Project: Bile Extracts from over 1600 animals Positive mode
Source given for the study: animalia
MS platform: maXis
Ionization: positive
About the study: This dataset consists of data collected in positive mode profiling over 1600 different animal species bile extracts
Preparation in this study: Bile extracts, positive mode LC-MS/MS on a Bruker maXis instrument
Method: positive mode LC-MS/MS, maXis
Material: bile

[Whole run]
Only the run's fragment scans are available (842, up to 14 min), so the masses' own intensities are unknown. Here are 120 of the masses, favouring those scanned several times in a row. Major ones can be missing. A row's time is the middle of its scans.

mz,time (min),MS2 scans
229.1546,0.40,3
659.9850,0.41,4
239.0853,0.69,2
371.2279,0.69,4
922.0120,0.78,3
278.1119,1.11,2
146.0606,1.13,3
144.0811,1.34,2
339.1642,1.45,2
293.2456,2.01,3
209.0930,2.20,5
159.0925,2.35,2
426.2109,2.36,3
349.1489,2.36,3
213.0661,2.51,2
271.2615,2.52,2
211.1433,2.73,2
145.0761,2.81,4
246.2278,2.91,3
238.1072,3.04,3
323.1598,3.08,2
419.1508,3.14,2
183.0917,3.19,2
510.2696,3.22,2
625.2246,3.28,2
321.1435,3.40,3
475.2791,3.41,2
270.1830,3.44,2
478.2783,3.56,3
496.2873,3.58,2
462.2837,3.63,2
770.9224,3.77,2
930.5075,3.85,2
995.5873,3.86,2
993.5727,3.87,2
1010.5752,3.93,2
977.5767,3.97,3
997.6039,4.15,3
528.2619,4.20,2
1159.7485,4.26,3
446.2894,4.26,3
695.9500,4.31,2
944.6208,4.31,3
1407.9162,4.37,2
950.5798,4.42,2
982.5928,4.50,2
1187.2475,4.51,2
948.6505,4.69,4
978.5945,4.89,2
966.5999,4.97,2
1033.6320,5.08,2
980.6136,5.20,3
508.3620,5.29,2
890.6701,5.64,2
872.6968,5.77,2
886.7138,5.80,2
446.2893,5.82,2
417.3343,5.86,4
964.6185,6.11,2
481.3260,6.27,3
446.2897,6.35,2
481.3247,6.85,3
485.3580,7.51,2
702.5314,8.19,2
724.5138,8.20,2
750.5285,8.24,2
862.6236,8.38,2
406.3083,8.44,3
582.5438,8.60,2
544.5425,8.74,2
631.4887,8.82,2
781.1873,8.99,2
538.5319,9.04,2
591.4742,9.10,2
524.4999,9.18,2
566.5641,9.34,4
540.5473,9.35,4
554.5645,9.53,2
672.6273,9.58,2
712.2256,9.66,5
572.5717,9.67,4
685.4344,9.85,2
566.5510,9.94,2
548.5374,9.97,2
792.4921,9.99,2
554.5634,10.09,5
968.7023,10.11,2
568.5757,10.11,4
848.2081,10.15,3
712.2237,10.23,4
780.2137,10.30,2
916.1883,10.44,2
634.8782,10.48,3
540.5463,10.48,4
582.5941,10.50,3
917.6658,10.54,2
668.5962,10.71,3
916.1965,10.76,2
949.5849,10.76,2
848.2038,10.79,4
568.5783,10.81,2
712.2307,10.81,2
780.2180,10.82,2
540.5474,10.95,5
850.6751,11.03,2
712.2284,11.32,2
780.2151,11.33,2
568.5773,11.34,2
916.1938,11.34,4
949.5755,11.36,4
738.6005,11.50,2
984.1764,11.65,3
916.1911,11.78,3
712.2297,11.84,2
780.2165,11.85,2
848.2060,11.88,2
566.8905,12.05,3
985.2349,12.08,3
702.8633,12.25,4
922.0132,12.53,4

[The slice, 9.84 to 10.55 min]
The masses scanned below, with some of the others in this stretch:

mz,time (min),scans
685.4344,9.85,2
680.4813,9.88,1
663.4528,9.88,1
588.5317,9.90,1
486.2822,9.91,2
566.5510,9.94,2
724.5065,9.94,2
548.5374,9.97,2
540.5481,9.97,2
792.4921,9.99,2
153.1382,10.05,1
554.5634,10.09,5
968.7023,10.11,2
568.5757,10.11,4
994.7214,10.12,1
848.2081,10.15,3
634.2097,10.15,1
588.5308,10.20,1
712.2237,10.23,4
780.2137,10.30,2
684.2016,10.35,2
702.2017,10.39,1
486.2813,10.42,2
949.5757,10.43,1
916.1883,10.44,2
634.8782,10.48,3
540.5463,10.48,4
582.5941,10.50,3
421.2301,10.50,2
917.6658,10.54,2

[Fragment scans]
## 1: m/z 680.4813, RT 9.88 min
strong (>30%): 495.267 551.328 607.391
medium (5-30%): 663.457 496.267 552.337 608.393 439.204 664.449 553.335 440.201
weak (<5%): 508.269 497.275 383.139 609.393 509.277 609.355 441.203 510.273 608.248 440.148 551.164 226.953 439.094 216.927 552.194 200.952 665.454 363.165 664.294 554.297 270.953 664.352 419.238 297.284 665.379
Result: Likely Tris(2,4-di-tert-butylphenyl)phosphate, CC(C)(C)c1ccc(OP(=O)(Oc2ccc(C(C)(C)C)cc2C(C)(C)C)Oc2ccc(C(C)(C)C)cc2C(C)(C)C)c(C(C)(C)C)c1 (C42H63O4P, [M+NH4]+). Class: Organic phosphoric acids and derivatives.
Candidates for C42H63O4P [M+NH4]+, with the chance of each: 80% Tris(2,4-di-tert-butylphenyl)phosphate, CC(C)(C)c1ccc(OP(=O)(Oc2ccc(C(C)(C)C)cc2C(C)(C)C)Oc2ccc(C(C)(C)C)cc2C(C)(C)C)c(C(C)(C)C)c1 | 20% none of these
Assigned peaks: 383.139 C22H24O4P+ | 439.204 C26H32O4P+ | 440.201 C25H31NO4P+ | 495.267 C30H40O4P+ (loss of C12H27N) | 551.328 C34H48O4P+ (loss of C8H19N) | 607.391 C38H56O4P+ (loss of C4H11N) | 663.457 C42H64O4P+ (loss of NH3) | 664.449 C41H63NO4P+ (loss of CH4)

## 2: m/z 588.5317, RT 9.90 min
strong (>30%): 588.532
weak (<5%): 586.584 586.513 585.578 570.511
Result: Likely inorganic or metal-containing ion. A better scan would help confirm this.

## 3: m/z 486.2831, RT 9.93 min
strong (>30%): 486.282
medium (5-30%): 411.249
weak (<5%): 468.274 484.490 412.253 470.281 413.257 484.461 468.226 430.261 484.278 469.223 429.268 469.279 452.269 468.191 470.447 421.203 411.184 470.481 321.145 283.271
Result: Neutral losses: H2O to 468.274, C2H5NO2 to 411.249. No formula scored well. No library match.

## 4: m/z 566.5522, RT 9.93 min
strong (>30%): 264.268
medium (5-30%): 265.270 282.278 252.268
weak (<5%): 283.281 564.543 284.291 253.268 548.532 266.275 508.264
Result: Level 3: Cer 18:1;O2/18:0 | C36H71NO3 | [M+H]+.
Assigned peaks: 252.268 C17H34N+ | 264.268 C18H34N+ | 282.278 C18H36NO+

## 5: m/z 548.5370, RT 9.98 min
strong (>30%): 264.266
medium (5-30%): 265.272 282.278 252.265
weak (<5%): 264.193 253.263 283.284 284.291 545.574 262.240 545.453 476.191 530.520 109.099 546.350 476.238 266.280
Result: Comes out with scan 4, and the two masses fit one molecule, C36H71NO3, as [M+H]+ there and [M+H-H2O]+ here. [M+H-H2O]+ of Cer 18:1;O2/18:0, C36H71NO3 (rule-based lipid annotation). Double-bond positions are not determined.
Assigned peaks: 264.266 C18H34N+ | 282.278 C18H36NO+

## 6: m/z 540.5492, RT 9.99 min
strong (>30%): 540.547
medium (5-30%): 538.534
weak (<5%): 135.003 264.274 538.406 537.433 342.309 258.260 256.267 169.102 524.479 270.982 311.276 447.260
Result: Candidate ion formulas, none certain: C38H70N+ 0.11. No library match.

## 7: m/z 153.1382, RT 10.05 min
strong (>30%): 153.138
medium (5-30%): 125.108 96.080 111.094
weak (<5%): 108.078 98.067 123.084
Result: The ion is C9H17N2+. Class: Azepanes. A better scan would help confirm this.
Assigned peaks: 96.080 C6H10N+ (loss of C3H7N) | 125.108 C7H13N2+ (loss of C2H4) | 153.138 C9H17N2+ (precursor)

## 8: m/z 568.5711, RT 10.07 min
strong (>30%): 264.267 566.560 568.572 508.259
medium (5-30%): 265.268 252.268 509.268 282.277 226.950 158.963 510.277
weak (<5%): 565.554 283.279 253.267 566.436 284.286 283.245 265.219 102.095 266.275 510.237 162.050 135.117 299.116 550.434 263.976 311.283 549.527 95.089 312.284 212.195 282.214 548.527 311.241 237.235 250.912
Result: Best ion formula, uncertain: C36H74NO3+. A better scan would help confirm this.

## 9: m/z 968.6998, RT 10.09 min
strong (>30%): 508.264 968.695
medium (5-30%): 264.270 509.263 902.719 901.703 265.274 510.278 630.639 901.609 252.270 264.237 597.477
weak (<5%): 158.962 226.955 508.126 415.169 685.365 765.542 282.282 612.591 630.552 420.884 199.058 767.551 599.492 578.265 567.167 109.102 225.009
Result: Best ion formula, uncertain: C52H99NNaO13+.

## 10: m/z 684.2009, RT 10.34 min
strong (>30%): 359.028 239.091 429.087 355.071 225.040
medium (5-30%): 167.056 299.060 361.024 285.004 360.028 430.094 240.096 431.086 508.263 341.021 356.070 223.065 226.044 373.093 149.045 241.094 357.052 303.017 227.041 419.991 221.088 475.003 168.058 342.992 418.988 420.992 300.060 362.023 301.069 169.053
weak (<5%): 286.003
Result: Likely siloxane background ion.

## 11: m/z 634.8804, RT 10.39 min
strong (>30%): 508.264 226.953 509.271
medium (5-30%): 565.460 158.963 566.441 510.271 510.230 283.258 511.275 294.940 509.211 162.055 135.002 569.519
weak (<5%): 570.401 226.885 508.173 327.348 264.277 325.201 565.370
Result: Likely salt cluster ion. A better scan would help confirm this.

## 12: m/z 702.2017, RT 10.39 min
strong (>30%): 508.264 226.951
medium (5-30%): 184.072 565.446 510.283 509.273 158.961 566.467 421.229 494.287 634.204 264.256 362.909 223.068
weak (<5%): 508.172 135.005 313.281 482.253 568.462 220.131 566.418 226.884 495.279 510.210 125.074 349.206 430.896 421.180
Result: Candidate ion formulas, none certain: C34H39BrF2N3O6+ 0.84. The first would be C34H38BrF2N3O6 as [M+H]+. If C34H39BrF2N3O6+: assigned ions: 510.283 C31H38F2NO3+, 158.961 C3H6BrF2+. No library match.

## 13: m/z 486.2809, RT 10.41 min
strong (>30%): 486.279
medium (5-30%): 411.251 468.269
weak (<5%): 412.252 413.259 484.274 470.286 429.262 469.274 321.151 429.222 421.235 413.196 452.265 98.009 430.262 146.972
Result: Ion C26H41NNaO6+, likely [M+Na]+ of C26H41NO6; structure open. Class: Steroids and steroid derivatives.
Candidates for C26H41NO6 [M+Na]+, with the chance of each: 10% CC(CCC(=O)NCC(=O)O)C1CCC2C3C(O)CC4CC(=O)CCC4(C)C3CC(O)C12C (in silico) | 90% none of these
Assigned peaks: 413.196 C22H30NaO6+ (loss of C4H11N) | 429.222 C23H34NaO6+ (loss of C3H7N) | 430.262 C25H36NO5+ | 468.269 C26H39NNaO5+ (loss of H2O)

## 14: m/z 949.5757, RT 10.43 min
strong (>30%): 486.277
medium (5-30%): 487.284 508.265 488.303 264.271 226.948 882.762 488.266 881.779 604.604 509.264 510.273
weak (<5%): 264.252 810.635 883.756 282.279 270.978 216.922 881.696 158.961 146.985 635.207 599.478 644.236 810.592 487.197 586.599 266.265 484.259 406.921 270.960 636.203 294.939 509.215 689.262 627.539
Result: Ion C52H82N2NaO12+, likely [2M+Na]+ of C26H41NO6; structure open. Class: Steroids and steroid derivatives. Another ion of the same compound would help confirm this.
Assigned peaks: 264.271 C18H34N+

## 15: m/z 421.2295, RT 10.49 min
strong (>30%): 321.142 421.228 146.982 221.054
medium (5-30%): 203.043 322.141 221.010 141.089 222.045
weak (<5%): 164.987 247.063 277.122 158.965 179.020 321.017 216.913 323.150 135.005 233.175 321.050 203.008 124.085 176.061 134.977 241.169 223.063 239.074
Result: Ion C18H39NaO7P+, likely [M+Na]+ of C18H39O7P; structure open. Class: Organic phosphoric acids and derivatives.
Candidates for C18H39O7P [M+Na]+, with the chance of each: 17% Tri(butoxyethyl)phosphate, CCCCOCCOP(=O)(OCCOCCCC)OCCOCCCC | 83% none of these
Assigned peaks: 146.982 C2H5NaO4P+ | 203.043 C6H13NaO4P+ | 221.054 C6H15NaO5P+ | 321.142 C12H27NaO6P+ (loss of C6H12O) | 421.228 C18H39NaO7P+ (precursor)

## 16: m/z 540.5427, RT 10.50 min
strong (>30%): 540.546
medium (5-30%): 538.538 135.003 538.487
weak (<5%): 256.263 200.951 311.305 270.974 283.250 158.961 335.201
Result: Likely inorganic or metal-containing ion.

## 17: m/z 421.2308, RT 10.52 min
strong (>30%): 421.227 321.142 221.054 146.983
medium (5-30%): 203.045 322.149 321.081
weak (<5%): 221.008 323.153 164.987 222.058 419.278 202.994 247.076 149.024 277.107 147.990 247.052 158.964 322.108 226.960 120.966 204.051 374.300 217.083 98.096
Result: Level 2: Tri(butoxyethyl)phosphate | C18H39O7P | [M+Na]+ | CCCCOCCOP(=O)(OCCOCCCC)OCCOCCCC Regioisomers cannot be ruled out by MS2. (Organic acids and derivatives / Organic phosphoric acids and derivatives).
Assigned peaks: 221.054 C6H15NaO5P+ | 321.142 C12H27NaO6P+ (loss of C6H12O) | 421.227 C18H39NaO7P+ (precursor)

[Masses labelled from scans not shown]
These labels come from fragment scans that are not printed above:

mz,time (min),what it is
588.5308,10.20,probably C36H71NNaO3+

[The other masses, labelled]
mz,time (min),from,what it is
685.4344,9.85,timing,"probably [M+Na]+ of the molecule that gives 680.4813 (likely Tris(2,4-di-tert-butylphenyl)phosphate), usually a lab contaminant"
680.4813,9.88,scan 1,"likely Tris(2,4-di-tert-butylphenyl)phosphate, C42H63O4P [M+NH4]+, usually a lab contaminant"
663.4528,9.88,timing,"probably [M+H]+ of the molecule that gives 680.4813 (likely Tris(2,4-di-tert-butylphenyl)phosphate), usually a lab contaminant"
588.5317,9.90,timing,probably [M+Na]+ of the molecule that gives 566.5510 (Cer 18:1;O2/18:0)
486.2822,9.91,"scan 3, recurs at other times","no label (perhaps background, or a peak's tail)"
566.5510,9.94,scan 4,"Cer 18:1;O2/18:0, C36H71NO3 [M+H]+"
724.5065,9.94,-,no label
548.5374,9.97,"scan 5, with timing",probably [M+H-H2O]+ of the molecule that gives 566.5510 (Cer 18:1;O2/18:0)
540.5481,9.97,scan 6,no label
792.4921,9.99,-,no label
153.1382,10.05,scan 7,probably C9H17N2+
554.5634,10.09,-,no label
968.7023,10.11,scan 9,tentatively C52H99NNaO13+
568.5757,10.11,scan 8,tentatively C36H74NO3+
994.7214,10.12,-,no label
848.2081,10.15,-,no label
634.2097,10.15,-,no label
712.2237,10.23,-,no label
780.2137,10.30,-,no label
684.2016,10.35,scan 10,probably a siloxane background ion
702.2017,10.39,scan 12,no label
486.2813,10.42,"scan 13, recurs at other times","probably C26H41NO6 [M+Na]+ (perhaps background, or a peak's tail)"
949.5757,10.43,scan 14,probably C26H41NO6 [2M+Na]+
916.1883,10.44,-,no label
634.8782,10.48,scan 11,probably a salt cluster ion
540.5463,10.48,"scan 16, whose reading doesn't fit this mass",no label
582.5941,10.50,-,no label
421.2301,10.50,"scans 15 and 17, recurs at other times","putatively Tri(butoxyethyl)phosphate, C18H39O7P [M+Na]+, usually a lab contaminant (perhaps background, or a peak's tail)"
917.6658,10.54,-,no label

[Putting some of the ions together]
- At 9.88 min, 3 masses probably come from one molecule, likely Tris(2,4-di-tert-butylphenyl)phosphate (C42H63O4P), usually a lab contaminant: 680.4813 [M+NH4]+, 663.4528 [M+H]+ and 685.4344 [M+Na]+.
- At 9.94 min, 3 masses probably come from one molecule, Cer 18:1;O2/18:0 (C36H71NO3): 566.5510 [M+H]+, 588.5317 [M+Na]+ and 548.5374 [M+H-H2O]+.